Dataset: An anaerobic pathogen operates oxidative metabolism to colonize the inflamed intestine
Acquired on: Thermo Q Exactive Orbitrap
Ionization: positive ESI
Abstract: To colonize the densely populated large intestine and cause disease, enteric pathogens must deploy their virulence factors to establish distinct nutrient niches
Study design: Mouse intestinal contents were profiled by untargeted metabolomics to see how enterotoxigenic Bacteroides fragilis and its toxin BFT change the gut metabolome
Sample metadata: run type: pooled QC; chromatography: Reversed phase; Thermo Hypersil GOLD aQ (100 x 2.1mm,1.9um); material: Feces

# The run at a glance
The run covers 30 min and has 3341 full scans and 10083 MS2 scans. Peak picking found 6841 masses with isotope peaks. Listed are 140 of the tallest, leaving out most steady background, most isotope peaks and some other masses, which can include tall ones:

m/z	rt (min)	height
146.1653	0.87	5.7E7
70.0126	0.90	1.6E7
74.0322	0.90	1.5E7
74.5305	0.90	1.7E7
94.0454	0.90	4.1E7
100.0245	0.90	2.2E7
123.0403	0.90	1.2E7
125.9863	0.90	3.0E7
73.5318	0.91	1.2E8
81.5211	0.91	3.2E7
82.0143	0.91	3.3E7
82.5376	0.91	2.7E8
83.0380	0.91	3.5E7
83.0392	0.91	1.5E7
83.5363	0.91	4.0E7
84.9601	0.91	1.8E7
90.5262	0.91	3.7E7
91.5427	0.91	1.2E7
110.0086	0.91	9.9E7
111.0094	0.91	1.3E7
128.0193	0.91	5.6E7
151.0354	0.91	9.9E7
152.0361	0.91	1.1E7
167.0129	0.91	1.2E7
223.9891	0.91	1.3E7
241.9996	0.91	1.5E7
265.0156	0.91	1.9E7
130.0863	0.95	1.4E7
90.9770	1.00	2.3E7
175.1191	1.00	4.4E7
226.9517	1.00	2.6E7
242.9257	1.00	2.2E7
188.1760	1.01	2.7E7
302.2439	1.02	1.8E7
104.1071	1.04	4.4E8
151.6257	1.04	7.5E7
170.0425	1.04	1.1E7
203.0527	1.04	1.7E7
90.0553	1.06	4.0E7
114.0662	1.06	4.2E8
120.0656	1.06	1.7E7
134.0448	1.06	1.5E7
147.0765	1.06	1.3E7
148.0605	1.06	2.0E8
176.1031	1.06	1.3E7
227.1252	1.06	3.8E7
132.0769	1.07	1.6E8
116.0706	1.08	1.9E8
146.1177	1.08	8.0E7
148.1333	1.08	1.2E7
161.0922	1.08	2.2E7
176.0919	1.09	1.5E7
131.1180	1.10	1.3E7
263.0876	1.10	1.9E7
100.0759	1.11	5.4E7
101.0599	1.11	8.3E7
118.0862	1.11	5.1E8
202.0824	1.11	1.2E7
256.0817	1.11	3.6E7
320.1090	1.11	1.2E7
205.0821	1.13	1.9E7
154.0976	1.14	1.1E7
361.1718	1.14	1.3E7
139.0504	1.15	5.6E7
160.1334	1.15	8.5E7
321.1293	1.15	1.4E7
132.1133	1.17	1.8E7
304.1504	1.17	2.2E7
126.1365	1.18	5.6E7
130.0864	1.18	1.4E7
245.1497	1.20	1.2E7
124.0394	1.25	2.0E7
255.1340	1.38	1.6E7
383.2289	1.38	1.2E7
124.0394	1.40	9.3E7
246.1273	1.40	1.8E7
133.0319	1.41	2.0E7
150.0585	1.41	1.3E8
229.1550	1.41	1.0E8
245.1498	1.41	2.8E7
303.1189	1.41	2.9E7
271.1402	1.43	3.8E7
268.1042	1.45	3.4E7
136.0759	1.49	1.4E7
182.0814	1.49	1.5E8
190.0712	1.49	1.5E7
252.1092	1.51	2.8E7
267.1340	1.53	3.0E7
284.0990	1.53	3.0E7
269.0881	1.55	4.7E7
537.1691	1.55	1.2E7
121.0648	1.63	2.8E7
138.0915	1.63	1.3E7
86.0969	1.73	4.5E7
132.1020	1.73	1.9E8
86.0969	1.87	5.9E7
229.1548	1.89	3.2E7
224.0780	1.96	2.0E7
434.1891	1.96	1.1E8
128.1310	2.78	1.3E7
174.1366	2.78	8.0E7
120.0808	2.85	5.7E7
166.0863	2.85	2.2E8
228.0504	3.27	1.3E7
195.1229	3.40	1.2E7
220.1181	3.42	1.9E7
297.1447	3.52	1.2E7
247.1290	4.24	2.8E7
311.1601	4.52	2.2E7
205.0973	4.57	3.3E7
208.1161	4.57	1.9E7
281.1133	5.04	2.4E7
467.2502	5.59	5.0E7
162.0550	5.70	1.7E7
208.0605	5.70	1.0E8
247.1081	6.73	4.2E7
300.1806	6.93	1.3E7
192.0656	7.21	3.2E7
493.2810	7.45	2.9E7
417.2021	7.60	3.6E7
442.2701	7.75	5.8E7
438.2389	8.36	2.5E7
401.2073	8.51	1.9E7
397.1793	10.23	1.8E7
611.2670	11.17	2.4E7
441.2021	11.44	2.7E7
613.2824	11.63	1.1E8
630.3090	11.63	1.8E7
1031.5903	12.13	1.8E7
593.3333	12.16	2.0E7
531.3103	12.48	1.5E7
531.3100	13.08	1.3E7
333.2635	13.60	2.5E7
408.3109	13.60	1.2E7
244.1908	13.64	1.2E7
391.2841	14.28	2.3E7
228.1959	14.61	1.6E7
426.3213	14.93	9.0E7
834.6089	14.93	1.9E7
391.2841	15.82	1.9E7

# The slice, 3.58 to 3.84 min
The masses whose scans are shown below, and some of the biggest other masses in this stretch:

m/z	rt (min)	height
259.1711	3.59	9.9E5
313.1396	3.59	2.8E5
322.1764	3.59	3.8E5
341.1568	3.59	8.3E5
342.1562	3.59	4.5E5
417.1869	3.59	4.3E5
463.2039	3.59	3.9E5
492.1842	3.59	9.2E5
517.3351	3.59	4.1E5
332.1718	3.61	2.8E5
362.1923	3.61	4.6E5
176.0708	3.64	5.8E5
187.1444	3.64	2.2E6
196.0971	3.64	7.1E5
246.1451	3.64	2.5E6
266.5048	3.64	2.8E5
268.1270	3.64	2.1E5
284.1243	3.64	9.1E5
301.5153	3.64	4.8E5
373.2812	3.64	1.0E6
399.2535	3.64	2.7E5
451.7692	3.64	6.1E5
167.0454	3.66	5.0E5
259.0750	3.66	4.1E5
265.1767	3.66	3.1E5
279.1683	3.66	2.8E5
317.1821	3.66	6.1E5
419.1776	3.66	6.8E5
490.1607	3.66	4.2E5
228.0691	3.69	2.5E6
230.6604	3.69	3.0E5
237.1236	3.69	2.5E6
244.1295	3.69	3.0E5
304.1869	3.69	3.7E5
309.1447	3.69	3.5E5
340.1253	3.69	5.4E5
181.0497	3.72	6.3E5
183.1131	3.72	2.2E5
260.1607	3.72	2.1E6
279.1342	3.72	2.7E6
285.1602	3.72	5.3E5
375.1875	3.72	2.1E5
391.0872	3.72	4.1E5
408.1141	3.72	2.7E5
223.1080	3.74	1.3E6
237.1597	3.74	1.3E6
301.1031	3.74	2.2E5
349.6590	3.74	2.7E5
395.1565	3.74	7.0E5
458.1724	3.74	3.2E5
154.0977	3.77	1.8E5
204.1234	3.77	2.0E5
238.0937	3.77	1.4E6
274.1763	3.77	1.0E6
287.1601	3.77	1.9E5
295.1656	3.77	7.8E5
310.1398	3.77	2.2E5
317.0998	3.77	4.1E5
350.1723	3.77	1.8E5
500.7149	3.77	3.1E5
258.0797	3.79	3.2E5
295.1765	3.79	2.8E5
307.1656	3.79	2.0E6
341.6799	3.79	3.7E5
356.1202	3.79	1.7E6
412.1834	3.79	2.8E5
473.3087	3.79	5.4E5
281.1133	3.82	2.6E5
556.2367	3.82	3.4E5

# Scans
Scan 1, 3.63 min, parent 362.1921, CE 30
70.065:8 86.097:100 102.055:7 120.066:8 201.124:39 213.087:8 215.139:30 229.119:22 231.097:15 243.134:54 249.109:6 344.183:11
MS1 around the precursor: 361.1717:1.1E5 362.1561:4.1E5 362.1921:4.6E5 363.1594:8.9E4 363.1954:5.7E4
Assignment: Likely formula C15H27N3O7 ([M+H]+, ion C15H28N3O7+). Confidence 0.96. Class: Polypeptides.
Annotated peaks: 70.065 = C4H8N+ | 86.097 = C5H12N+ | 102.055 = C4H8NO2+ | 120.066 = C4H10NO3+ | 201.124 = C9H17N2O3+ | 213.087 = C9H13N2O4+ | 215.139 = C10H19N2O3+ | 229.119 = C10H17N2O4+ | 231.097 = C9H15N2O5+ | 243.134 = C11H19N2O4+ | 249.109 = C9H17N2O6+ | 344.183 = C15H26N3O6+
Chance of each structure for C15H27N3O7 [M+H]+: Ile-Glu-Thr, CCC(C)C(N)C(=O)NC(CCC(=O)O)C(=O)NC(C(=O)O)C(C)O (0.22) | Leu-Glu-Thr, CC(C)CC(N)C(=O)NC(CCC(=O)O)C(=O)NC(C(=O)O)C(C)O (0.05) | other (0.73)

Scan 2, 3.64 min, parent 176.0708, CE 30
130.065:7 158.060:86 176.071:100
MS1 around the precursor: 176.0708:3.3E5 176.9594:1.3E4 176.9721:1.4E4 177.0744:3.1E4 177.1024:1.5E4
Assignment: Likely formula C10H9NO2 ([M+H]+, ion C10H10NO2+). Confidence 1.00. Class: Quinolines and derivatives.
Annotated peaks: 130.065 = C9H8N+ | 158.060 = C10H8NO+ | 176.071 = C10H10NO2+ precursor
Chance of each structure for C10H9NO2 [M+H]+: 7-hydroxy-4-methyl-1H-quinolin-2-one, Cc1cc(=O)[nH]c2cc(O)ccc12 (0.18) | 3-methyl-quinolin-2,8-diol, Cc1cc2cccc(O)c2nc1O (0.06) | 2-(hydroxymethyl)quinolin-8-ol, OCc1ccc2cccc(O)c2n1 (0.03) | 6-hydroxy-4-methyl-1H-quinolin-2-one, Cc1cc(=O)[nH]c2ccc(O)cc12 (0.03) | other (0.70)

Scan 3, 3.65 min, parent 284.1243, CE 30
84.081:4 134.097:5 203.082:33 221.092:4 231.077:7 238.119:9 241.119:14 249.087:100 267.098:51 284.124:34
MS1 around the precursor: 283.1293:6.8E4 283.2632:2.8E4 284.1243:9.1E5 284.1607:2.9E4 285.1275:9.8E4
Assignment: Likely formula C12H17N3O5 ([M+H]+, ion C12H18N3O5+). Confidence 0.72. Class: Carboxylic acids and derivatives.
Annotated peaks: 84.081 = C5H10N+ | 134.097 = C9H12N+ | 203.082 = C11H11N2O2+ | 221.092 = C11H13N2O3+ | 231.077 = C12H11N2O3+ | 238.119 = C11H16N3O3+ | 241.119 = C11H17N2O4+ | 249.087 = C12H13N2O4+ | 267.098 = C12H15N2O5+ | 284.124 = C12H18N3O5+ precursor

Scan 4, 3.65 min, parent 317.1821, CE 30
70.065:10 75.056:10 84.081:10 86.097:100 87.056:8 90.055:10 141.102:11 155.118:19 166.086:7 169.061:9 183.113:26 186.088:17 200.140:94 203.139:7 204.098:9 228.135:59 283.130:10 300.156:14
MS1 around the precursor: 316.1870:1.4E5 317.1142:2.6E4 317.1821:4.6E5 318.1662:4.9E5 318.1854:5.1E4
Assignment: Likely formula C13H24N4O5 ([M+H]+, ion C13H25N4O5+). Confidence 0.97.
Annotated peaks: 70.065 = C4H8N+ | 75.056 = C2H7N2O+ | 84.081 = C5H10N+ | 86.097 = C5H12N+ | 87.056 = C3H7N2O+ | 90.055 = C3H8NO2+ | 141.102 = C7H13N2O+ | 155.118 = C8H15N2O+ | 166.086 = C9H12NO2+ | 169.061 = C7H9N2O3+ | 183.113 = C9H15N2O2+ | 186.088 = C7H12N3O3+ | 200.140 = C9H18N3O2+ | 203.139 = C9H19N2O3+ | 204.098 = C7H14N3O4+ | 228.135 = C10H18N3O3+ | 300.156 = C13H22N3O5+

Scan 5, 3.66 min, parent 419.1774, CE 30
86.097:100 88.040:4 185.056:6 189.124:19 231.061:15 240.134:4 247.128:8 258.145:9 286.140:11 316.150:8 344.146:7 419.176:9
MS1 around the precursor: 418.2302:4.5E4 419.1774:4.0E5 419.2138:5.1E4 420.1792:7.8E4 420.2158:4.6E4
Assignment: Likely formula C16H26N4O9 ([M+H]+, ion C16H27N4O9+). Confidence 0.98. Class: Polypeptides.
Annotated peaks: 86.097 = C5H12N+ | 88.040 = C3H6NO2+ | 185.056 = C7H9N2O4+ | 189.124 = C8H17N2O3+ | 231.061 = C8H11N2O6+ | 240.134 = C11H18N3O3+ | 247.128 = C10H19N2O5+ | 258.145 = C11H20N3O4+ | 286.140 = C12H20N3O5+ | 316.150 = C13H22N3O6+ | 344.146 = C14H22N3O7+ | 419.176 = C16H27N4O9+ precursor

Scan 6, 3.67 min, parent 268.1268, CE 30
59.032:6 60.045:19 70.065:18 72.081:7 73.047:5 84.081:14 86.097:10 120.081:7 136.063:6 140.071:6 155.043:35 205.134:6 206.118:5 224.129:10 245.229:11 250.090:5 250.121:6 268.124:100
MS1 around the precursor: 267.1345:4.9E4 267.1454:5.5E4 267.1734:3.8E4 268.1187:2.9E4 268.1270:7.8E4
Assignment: Small ions: 140.071 C7H10NO2+, 86.097 C5H12N+, 84.081 C5H10N+, 72.081 C4H10N+, 70.065 C4H8N+, 60.045 C2H6NO+. Often a marker: 86.097 (leucine or isoleucine immonium), 84.081 (lysine or pipecolate immonium), 70.065 (proline immonium); isomers are possible. Tentative formulas, best first: C10H19N3NaO4+ 0.13. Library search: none.

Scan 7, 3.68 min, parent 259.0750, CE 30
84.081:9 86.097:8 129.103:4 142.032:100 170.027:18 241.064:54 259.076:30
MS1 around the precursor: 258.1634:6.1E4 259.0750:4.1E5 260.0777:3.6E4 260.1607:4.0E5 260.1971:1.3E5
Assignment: Likely formula C10H14N2O4S ([M+H]+, ion C10H15N2O4S+). Confidence 0.94. Class: Carboxylic acids and derivatives.
Annotated peaks: 84.081 = C5H10N+ | 86.097 = C5H12N+ | 129.103 = C6H13N2O+ | 142.032 = C6H8NOS+ | 170.027 = C7H8NO2S+ | 241.064 = C10H13N2O3S+ | 259.076 = C10H15N2O4S+ precursor

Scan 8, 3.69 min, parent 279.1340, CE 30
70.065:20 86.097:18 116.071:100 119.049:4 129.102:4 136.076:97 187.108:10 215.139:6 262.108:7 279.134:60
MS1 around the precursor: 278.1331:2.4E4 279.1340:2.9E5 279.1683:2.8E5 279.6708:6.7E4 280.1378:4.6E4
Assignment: Level 2: tyrosyl-proline | C14H18N2O4 | [M+H]+ | NC(Cc1ccc(O)cc1)C(=O)N1CCCC1C(=O)O. Belongs to Carboxylic acids and derivatives.
Annotated peaks: 70.065 = C4H8N+ pyrrolinium (proline/pyrrolidine immonium) | 86.097 = C5H12N+ | 116.071 = C5H10NO2+ | 119.049 = C8H7O+ | 136.076 = C8H10NO+ tyrosine immonium | 262.108 = C14H16NO4+ | 279.134 = C14H19N2O4+ precursor

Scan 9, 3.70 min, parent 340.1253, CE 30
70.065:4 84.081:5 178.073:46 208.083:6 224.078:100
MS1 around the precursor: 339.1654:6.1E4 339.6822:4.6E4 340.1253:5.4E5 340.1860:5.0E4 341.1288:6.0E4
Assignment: Likely formula C13H17N5O6 ([M+H]+, ion C13H18N5O6+). Confidence 0.99. Class: Purine nucleosides.
Annotated peaks: 70.065 = C4H8N+ | 84.081 = C5H10N+ | 178.073 = C7H8N5O+ | 208.083 = C8H10N5O2+ | 224.078 = C8H10N5O3+
Chance of each structure for C13H17N5O6 [M+H]+: CC(Nc1nc2c(ncn2C2CC(O)C(CO)O2)c(=O)[nH]1)C(=O)O (0.22) | other (0.78)

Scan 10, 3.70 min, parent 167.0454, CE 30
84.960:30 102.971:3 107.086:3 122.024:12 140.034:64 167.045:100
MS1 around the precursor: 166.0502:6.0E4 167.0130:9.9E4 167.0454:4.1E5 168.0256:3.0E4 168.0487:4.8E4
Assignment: Likely formula C7H6N2O3 ([M+H]+, ion C7H7N2O3+). Confidence 0.98. Class: Pyridines and derivatives.
Annotated peaks: 122.024 = C6H4NO2+ | 140.034 = C6H6NO3+ | 167.045 = C7H7N2O3+ precursor
Chance of each structure for C7H6N2O3 [M+H]+: 6-carbamoylpyridine-2-carboxylic acid, NC(=O)c1cccc(C(=O)O)n1 (0.12) | 2-carbamoylpyridine-4-carboxylic acid, NC(=O)c1cc(C(=O)O)ccn1 (0.08) | other (0.80)

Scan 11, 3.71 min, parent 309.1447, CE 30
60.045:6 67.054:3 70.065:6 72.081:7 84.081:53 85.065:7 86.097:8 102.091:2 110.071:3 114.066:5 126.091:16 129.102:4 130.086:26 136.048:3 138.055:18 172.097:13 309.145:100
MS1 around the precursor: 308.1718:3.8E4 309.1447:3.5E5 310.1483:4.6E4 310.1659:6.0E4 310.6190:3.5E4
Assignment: Ion formula C15H21N2O5+; adduct and structure open. Confidence 0.93.
Annotated peaks: 60.045 = C2H6NO+ | 67.054 = C5H7+ | 70.065 = C4H8N+ | 72.081 = C4H10N+ | 84.081 = C5H10N+ | 85.065 = C5H9O+ | 86.097 = C5H12N+ | 102.091 = C5H12NO+ | 126.091 = C7H12NO+ | 129.102 = C6H13N2O+ | 130.086 = C6H12NO2+ | 138.055 = C7H8NO2+ | 172.097 = C8H14NO3+ | 309.145 = C15H21N2O5+ precursor

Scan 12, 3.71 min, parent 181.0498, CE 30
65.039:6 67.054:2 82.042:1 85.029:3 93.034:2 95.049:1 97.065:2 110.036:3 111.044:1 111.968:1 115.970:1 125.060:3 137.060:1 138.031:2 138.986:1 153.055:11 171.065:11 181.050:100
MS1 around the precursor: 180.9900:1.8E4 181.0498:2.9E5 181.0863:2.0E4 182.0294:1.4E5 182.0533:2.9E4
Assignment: Ion formula C9H9O4+; adduct and structure open. Confidence 1.00. Class: Benzene and substituted derivatives.
Annotated peaks: 65.039 = C5H5+ | 67.054 = C5H7+ | 85.029 = C4H5O2+ | 93.034 = C6H5O+ | 95.049 = C6H7O+ | 97.065 = C6H9O+ | 110.036 = C6H6O2+• | 111.044 = C6H7O2+ | 125.060 = C7H9O2+ | 137.060 = C8H9O2+ | 138.031 = C7H6O3+• | 153.055 = C8H9O3+ | 181.050 = C9H9O4+ precursor

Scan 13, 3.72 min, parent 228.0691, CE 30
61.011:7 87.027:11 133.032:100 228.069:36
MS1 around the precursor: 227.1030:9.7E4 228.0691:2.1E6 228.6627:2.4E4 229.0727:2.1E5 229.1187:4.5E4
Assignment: Best ion formula, uncertain: C10H14NO3S+. Confidence 0.70.
Annotated peaks: 61.011 = C2H5S+ | 87.027 = C4H7S+ | 133.032 = C5H9O2S+ | 228.069 = C10H14NO3S+ precursor
Chance of each structure for C10H14NO3S [M]+: CSCCC(C(=O)O)[n+]1cccc(O)c1 (in silico) (0.17) | other (0.83)

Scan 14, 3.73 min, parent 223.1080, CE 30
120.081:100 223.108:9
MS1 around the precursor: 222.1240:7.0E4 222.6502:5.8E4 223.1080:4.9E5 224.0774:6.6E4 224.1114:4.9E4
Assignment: Ion formula C11H15N2O3+; adduct and structure open. Confidence 0.96.
Annotated peaks: 120.081 = C8H10N+ | 223.108 = C11H15N2O3+ precursor

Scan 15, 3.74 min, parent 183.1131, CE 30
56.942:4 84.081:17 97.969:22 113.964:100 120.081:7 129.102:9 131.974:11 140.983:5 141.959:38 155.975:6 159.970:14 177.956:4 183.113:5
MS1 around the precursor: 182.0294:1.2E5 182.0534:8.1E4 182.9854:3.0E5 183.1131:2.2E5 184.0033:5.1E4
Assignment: Best ion formula, uncertain: C9H15N2O2+. May be an in-source fragment. Much of the strong signal is not assigned to this ion. The spectrum may be mixed.

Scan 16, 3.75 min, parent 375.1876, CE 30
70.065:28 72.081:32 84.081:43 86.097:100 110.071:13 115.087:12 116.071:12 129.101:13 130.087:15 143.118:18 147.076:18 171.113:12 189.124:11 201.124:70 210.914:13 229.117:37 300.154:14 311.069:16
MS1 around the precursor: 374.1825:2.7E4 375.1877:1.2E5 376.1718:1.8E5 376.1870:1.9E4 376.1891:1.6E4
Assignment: Likely formula C15H26N4O7 ([M+H]+, ion C15H27N4O7+). Confidence 0.91.
Annotated peaks: 70.065 = C4H8N+ | 72.081 = C4H10N+ | 84.081 = C5H10N+ | 86.097 = C5H12N+ | 110.071 = C5H8N3+ | 115.087 = C5H11N2O+ | 116.071 = C5H10NO2+ | 130.087 = C6H12NO2+ | 143.118 = C7H15N2O+ | 147.076 = C5H11N2O3+ | 171.113 = C8H15N2O2+ | 189.124 = C8H17N2O3+ | 201.124 = C9H17N2O3+

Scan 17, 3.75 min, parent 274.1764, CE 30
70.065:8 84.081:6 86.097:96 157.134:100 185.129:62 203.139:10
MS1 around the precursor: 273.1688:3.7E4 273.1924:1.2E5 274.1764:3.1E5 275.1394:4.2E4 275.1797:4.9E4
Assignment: Likely formula C12H23N3O4 ([M+H]+, ion C12H24N3O4+). Confidence 0.97. Class: Polypeptides.
Annotated peaks: 70.065 = C4H8N+ | 84.081 = C5H10N+ | 86.097 = C5H12N+ | 157.134 = C8H17N2O+ | 185.129 = C9H17N2O2+ | 203.139 = C9H19N2O3+
Chance of each structure for C12H23N3O4 [M+H]+: Ile-Ala-Ala, CCC(C)C(N)C(=O)NC(C)C(=O)NC(C)C(=O)O (0.15) | Leu-Ala-Ala, CC(C)CC(N)C(=O)NC(C)C(=O)NC(C)C(=O)O (0.11) | other (0.74)

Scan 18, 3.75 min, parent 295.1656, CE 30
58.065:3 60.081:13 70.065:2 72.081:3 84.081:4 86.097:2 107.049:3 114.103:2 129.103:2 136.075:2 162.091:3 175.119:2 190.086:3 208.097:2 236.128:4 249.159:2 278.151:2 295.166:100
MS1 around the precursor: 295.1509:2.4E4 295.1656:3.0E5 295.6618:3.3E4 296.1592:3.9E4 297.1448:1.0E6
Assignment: Likely formula C15H23N2O4 ([M]+, ion C15H23N2O4+). Confidence 0.92.
Annotated peaks: 58.065 = C3H8N+ | 60.081 = C3H10N+ | 70.065 = C4H8N+ | 72.081 = C4H10N+ | 84.081 = C5H10N+ | 86.097 = C5H12N+ | 107.049 = C7H7O+ | 129.103 = C6H13N2O+ | 136.075 = C8H10NO+ | 162.091 = C10H12NO+ | 190.086 = C11H12NO2+ | 208.097 = C11H14NO3+ | 236.128 = C13H18NO3+ | 249.159 = C14H21N2O2+ | 295.166 = C15H23N2O4+ precursor
Chance of each structure for C15H23N2O4 [M]+: CC(C(=O)NC(Cc1ccc(O)cc1)C(=O)O)[N+](C)(C)C (in silico) (0.22) | other (0.78)

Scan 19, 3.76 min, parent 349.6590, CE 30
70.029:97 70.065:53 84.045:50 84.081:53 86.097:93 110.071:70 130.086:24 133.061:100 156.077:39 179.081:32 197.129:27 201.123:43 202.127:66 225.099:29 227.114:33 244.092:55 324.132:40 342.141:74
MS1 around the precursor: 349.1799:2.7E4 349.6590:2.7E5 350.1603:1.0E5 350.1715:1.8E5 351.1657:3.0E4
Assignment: Small ions: 130.086 C6H12NO2+, 110.071 C5H8N3+, 86.097 C5H12N+, 84.081 C5H10N+, 84.045 C4H6NO+, 70.065 C4H8N+, 70.029 C3H4NO+. Often a marker: 110.071 (histidine immonium), 86.097 (leucine or isoleucine immonium), 84.081 (lysine or pipecolate immonium); isomers are possible. Formula: undetermined. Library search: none. The spectrum may be mixed.

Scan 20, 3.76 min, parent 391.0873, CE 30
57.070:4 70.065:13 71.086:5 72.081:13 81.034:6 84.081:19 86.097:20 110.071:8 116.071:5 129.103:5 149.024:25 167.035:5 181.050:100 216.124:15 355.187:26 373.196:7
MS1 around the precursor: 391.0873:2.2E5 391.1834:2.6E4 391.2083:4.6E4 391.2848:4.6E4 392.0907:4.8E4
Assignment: Small ions: 129.103 C6H13N2O+, 110.071 C5H8N3+, 86.097 C5H12N+, 84.081 C5H10N+, 81.034 C5H5O+, 72.081 C4H10N+, 70.065 C4H8N+. Often a marker: 86.097 (leucine or isoleucine immonium), 84.081 (lysine or pipecolate immonium); isomers are possible. Formula: undetermined. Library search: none.

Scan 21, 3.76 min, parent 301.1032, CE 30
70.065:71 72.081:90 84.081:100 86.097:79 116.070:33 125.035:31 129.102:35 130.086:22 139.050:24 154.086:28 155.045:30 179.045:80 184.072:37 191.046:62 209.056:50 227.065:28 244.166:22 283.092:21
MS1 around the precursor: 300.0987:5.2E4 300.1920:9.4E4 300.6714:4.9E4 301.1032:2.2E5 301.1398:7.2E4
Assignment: Level 4: C12H16N2O7 | [M+H]+.
Annotated peaks: 70.065 = C4H8N+ | 72.081 = C4H10N+ | 84.081 = C5H10N+ | 86.097 = C5H12N+ | 116.070 = C5H10NO2+ | 125.035 = C5H5N2O2+ | 129.102 = C6H13N2O+ | 130.086 = C6H12NO2+ | 139.050 = C6H7N2O2+ | 154.086 = C8H12NO2+ | 155.045 = C6H7N2O3+ | 179.045 = C8H7N2O3+ | 191.046 = C9H7N2O3+ | 209.056 = C9H9N2O4+ | 283.092 = C12H15N2O6+

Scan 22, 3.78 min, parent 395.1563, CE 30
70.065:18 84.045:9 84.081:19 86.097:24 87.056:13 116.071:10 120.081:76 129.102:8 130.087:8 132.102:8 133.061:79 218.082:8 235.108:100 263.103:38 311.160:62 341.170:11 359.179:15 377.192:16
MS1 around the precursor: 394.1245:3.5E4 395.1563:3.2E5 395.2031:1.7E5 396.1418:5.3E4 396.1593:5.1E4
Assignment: Likely formula C17H22N4O7 ([M+H]+, ion C17H23N4O7+). Confidence 0.95. Class: Polypeptides.
Annotated peaks: 70.065 = C4H8N+ | 84.045 = C4H6NO+ | 84.081 = C5H10N+ | 86.097 = C5H12N+ | 87.056 = C3H7N2O+ | 116.071 = C5H10NO2+ | 120.081 = C8H10N+ | 129.102 = C6H13N2O+ | 130.087 = C6H12NO2+ | 132.102 = C6H14NO2+ | 133.061 = C4H9N2O3+ | 218.082 = C12H12NO3+ | 235.108 = C12H15N2O3+ | 263.103 = C13H15N2O4+ | 311.160 = C15H23N2O5+
Chance of each structure for C17H22N4O7 [M+H]+: Asp-Phe-Asn, NC(=O)CC(NC(=O)C(Cc1ccccc1)NC(=O)C(N)CC(=O)O)C(=O)O (0.53) | other (0.47)

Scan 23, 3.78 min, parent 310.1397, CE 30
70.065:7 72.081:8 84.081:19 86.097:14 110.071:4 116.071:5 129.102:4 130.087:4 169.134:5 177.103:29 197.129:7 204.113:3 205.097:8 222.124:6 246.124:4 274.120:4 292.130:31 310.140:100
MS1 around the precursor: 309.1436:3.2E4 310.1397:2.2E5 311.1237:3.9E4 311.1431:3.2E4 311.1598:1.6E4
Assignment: Ion formula C14H20N3O5+; adduct and structure open. Confidence 0.99.
Annotated peaks: 70.065 = C4H8N+ | 72.081 = C4H10N+ | 84.081 = C5H10N+ | 86.097 = C5H12N+ | 110.071 = C5H8N3+ | 116.071 = C5H10NO2+ | 129.102 = C6H13N2O+ | 130.087 = C6H12NO2+ | 169.134 = C9H17N2O+ | 177.103 = C10H13N2O+ | 197.129 = C10H17N2O2+ | 204.113 = C11H14N3O+ | 205.097 = C11H13N2O2+ | 222.124 = C11H16N3O2+ | 246.124 = C13H16N3O2+ | 292.130 = C14H18N3O4+ | 310.140 = C14H20N3O5+ precursor

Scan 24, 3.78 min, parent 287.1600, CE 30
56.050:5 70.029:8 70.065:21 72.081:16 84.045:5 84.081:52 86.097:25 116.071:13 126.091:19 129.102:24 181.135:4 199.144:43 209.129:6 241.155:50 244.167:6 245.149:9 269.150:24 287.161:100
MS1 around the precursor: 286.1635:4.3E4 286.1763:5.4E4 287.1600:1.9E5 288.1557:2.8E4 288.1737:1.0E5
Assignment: Likely formula C13H22N2O5 ([M+H]+, ion C13H23N2O5+). Confidence 0.93. Class: Carboxylic acids and derivatives.
Annotated peaks: 56.050 = C3H6N+ | 70.029 = C3H4NO+ | 70.065 = C4H8N+ | 72.081 = C4H10N+ | 84.045 = C4H6NO+ | 84.081 = C5H10N+ | 86.097 = C5H12N+ | 116.071 = C5H10NO2+ | 126.091 = C7H12NO+ | 129.102 = C6H13N2O+ | 181.135 = C10H17N2O+ | 199.144 = C10H19N2O2+ | 209.129 = C11H17N2O2+ | 241.155 = C12H21N2O3+ | 245.149 = C11H21N2O4+ | 269.150 = C13H21N2O4+ | 287.161 = C13H23N2O5+ precursor
Chance of each structure for C13H22N2O5 [M+H]+: CC(=O)NC(CCCCN1CCCC1C(=O)O)C(=O)O (in silico) (0.19) | other (0.81)

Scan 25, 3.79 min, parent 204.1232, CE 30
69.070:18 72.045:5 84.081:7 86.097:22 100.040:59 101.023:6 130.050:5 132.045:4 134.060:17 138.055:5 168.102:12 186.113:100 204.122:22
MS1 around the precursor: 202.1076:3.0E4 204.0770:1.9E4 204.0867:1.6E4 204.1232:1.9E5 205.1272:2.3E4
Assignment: Ion formula C9H18NO4+; adduct and structure open. Confidence 1.00.
Annotated peaks: 69.070 = C5H9+ | 72.045 = C3H6NO+ | 84.081 = C5H10N+ | 86.097 = C5H12N+ | 100.040 = C4H6NO2+ | 101.023 = C4H5O3+ | 130.050 = C5H8NO3+ | 134.060 = C8H8NO+ | 138.055 = C7H8NO2+ | 168.102 = C9H14NO2+ | 186.113 = C9H16NO3+ | 204.122 = C9H18NO4+ precursor

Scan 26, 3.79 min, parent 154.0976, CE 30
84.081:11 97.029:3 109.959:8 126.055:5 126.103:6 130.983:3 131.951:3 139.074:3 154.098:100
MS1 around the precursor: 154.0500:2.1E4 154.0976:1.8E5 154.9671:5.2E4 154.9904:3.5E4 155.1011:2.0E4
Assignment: Best ion formula, uncertain: C7H12N3O+.

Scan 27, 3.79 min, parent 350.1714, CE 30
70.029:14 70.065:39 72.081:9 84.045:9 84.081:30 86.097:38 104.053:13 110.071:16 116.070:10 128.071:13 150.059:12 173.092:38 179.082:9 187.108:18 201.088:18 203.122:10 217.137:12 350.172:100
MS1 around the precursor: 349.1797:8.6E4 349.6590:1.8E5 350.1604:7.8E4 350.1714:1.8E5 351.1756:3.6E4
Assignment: Best ion formula, uncertain: C17H24N3O5+. This ion alone may not settle the call. Confidence 0.69. The spectrum may be mixed.
Annotated peaks: 70.029 = C3H4NO+ | 70.065 = C4H8N+ | 72.081 = C4H10N+ | 84.045 = C4H6NO+ | 84.081 = C5H10N+ | 86.097 = C5H12N+ | 110.071 = C5H8N3+ | 116.070 = C5H10NO2+ | 128.071 = C6H10NO2+ | 173.092 = C7H13N2O3+ | 179.082 = C9H11N2O2+ | 187.108 = C8H15N2O3+ | 201.088 = C8H13N2O4+ | 350.172 = C17H24N3O5+ precursor

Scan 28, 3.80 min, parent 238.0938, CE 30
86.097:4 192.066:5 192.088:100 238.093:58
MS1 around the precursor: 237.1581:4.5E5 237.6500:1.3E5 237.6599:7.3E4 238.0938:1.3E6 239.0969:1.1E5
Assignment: Likely formula C9H11N5O3 ([M+H]+, ion C9H12N5O3+). Confidence 0.95. Class: Imidazopyrimidines.
Annotated peaks: 192.088 = C8H10N5O+ | 238.093 = C9H12N5O3+ precursor
Chance of each structure for C9H11N5O3 [M+H]+: 2-[(6-oxo-1,7-dihydropurin-2-yl)amino]butanoic acid, CCC(Nc1nc2nc[nH]c2c(=O)[nH]1)C(=O)O (0.24) | CC(C)(Nc1nc2nc[nH]c2c(=O)[nH]1)C(=O)O (0.03) | other (0.73)

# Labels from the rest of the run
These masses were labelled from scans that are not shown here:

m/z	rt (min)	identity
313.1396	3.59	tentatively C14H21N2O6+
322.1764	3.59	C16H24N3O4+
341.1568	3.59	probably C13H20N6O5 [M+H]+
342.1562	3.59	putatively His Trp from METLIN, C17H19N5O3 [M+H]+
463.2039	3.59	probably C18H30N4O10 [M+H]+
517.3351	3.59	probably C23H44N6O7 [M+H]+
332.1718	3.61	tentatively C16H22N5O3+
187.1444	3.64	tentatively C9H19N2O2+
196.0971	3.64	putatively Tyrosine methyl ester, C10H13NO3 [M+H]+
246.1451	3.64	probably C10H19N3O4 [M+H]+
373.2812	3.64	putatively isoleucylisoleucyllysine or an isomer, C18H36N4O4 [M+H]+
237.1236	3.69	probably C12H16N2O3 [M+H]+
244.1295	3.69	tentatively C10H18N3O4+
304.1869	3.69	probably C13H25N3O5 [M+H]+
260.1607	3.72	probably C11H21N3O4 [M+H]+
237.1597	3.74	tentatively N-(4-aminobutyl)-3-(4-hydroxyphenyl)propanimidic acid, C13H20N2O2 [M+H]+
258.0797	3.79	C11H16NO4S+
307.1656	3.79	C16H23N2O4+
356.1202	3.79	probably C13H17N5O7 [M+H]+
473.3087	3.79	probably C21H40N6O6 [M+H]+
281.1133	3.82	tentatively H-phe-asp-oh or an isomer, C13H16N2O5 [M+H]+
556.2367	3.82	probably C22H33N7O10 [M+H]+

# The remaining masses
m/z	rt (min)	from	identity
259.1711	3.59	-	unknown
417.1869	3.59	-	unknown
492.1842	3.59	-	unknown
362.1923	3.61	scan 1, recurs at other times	probably C15H27N3O7 [M+H]+ (perhaps background, or a peak's tail)
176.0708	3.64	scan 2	probably C10H9NO2 [M+H]+
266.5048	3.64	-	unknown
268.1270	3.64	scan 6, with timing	probably [M+Na]+ of the molecule that gives 246.1451 (C10H19N3O4)
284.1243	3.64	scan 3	probably C12H17N3O5 [M+H]+
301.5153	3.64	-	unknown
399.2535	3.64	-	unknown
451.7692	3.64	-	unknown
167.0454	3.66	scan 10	probably C7H6N2O3 [M+H]+
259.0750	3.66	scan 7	probably C10H14N2O4S [M+H]+
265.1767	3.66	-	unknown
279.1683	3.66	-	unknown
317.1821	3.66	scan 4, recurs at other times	probably C13H24N4O5 [M+H]+ (perhaps background, or a peak's tail)
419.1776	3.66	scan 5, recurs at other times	probably C16H26N4O9 [M+H]+ (perhaps background, or a peak's tail)
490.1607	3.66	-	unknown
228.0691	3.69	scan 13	tentatively C10H14NO3S+
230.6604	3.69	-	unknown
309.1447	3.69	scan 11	C15H21N2O5+
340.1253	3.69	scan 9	probably C13H17N5O6 [M+H]+
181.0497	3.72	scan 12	C9H9O4+
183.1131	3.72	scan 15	tentatively C9H15N2O2+ (the spectrum may be mixed)
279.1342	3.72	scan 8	putatively tyrosyl-proline, C14H18N2O4 [M+H]+
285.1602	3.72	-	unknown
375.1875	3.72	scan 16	probably C15H26N4O7 [M+H]+
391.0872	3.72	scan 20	unknown
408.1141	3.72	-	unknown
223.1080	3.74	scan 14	C11H15N2O3+
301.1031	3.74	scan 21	probably C12H16N2O7 [M+H]+
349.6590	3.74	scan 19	unknown
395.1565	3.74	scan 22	probably C17H22N4O7 [M+H]+
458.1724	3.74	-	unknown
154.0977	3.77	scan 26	tentatively C7H12N3O+
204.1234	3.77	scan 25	C9H18NO4+
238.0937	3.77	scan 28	probably C9H11N5O3 [M+H]+
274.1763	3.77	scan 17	probably C12H23N3O4 [M+H]+
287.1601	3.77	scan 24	probably C13H22N2O5 [M+H]+
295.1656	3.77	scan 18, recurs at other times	probably C15H23N2O4 [M]+ (perhaps background, or a peak's tail)
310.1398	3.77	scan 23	C14H20N3O5+
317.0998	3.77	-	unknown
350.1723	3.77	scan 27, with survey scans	probably an isotope peak of 348.1767, and not the ion that its scan alone suggests
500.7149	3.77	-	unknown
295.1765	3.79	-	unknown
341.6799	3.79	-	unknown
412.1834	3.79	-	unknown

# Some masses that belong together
- At 3.64 min, 2 masses probably come from one molecule, C10H19N3O4: 246.1451 [M+H]+ and 268.1270 [M+Na]+.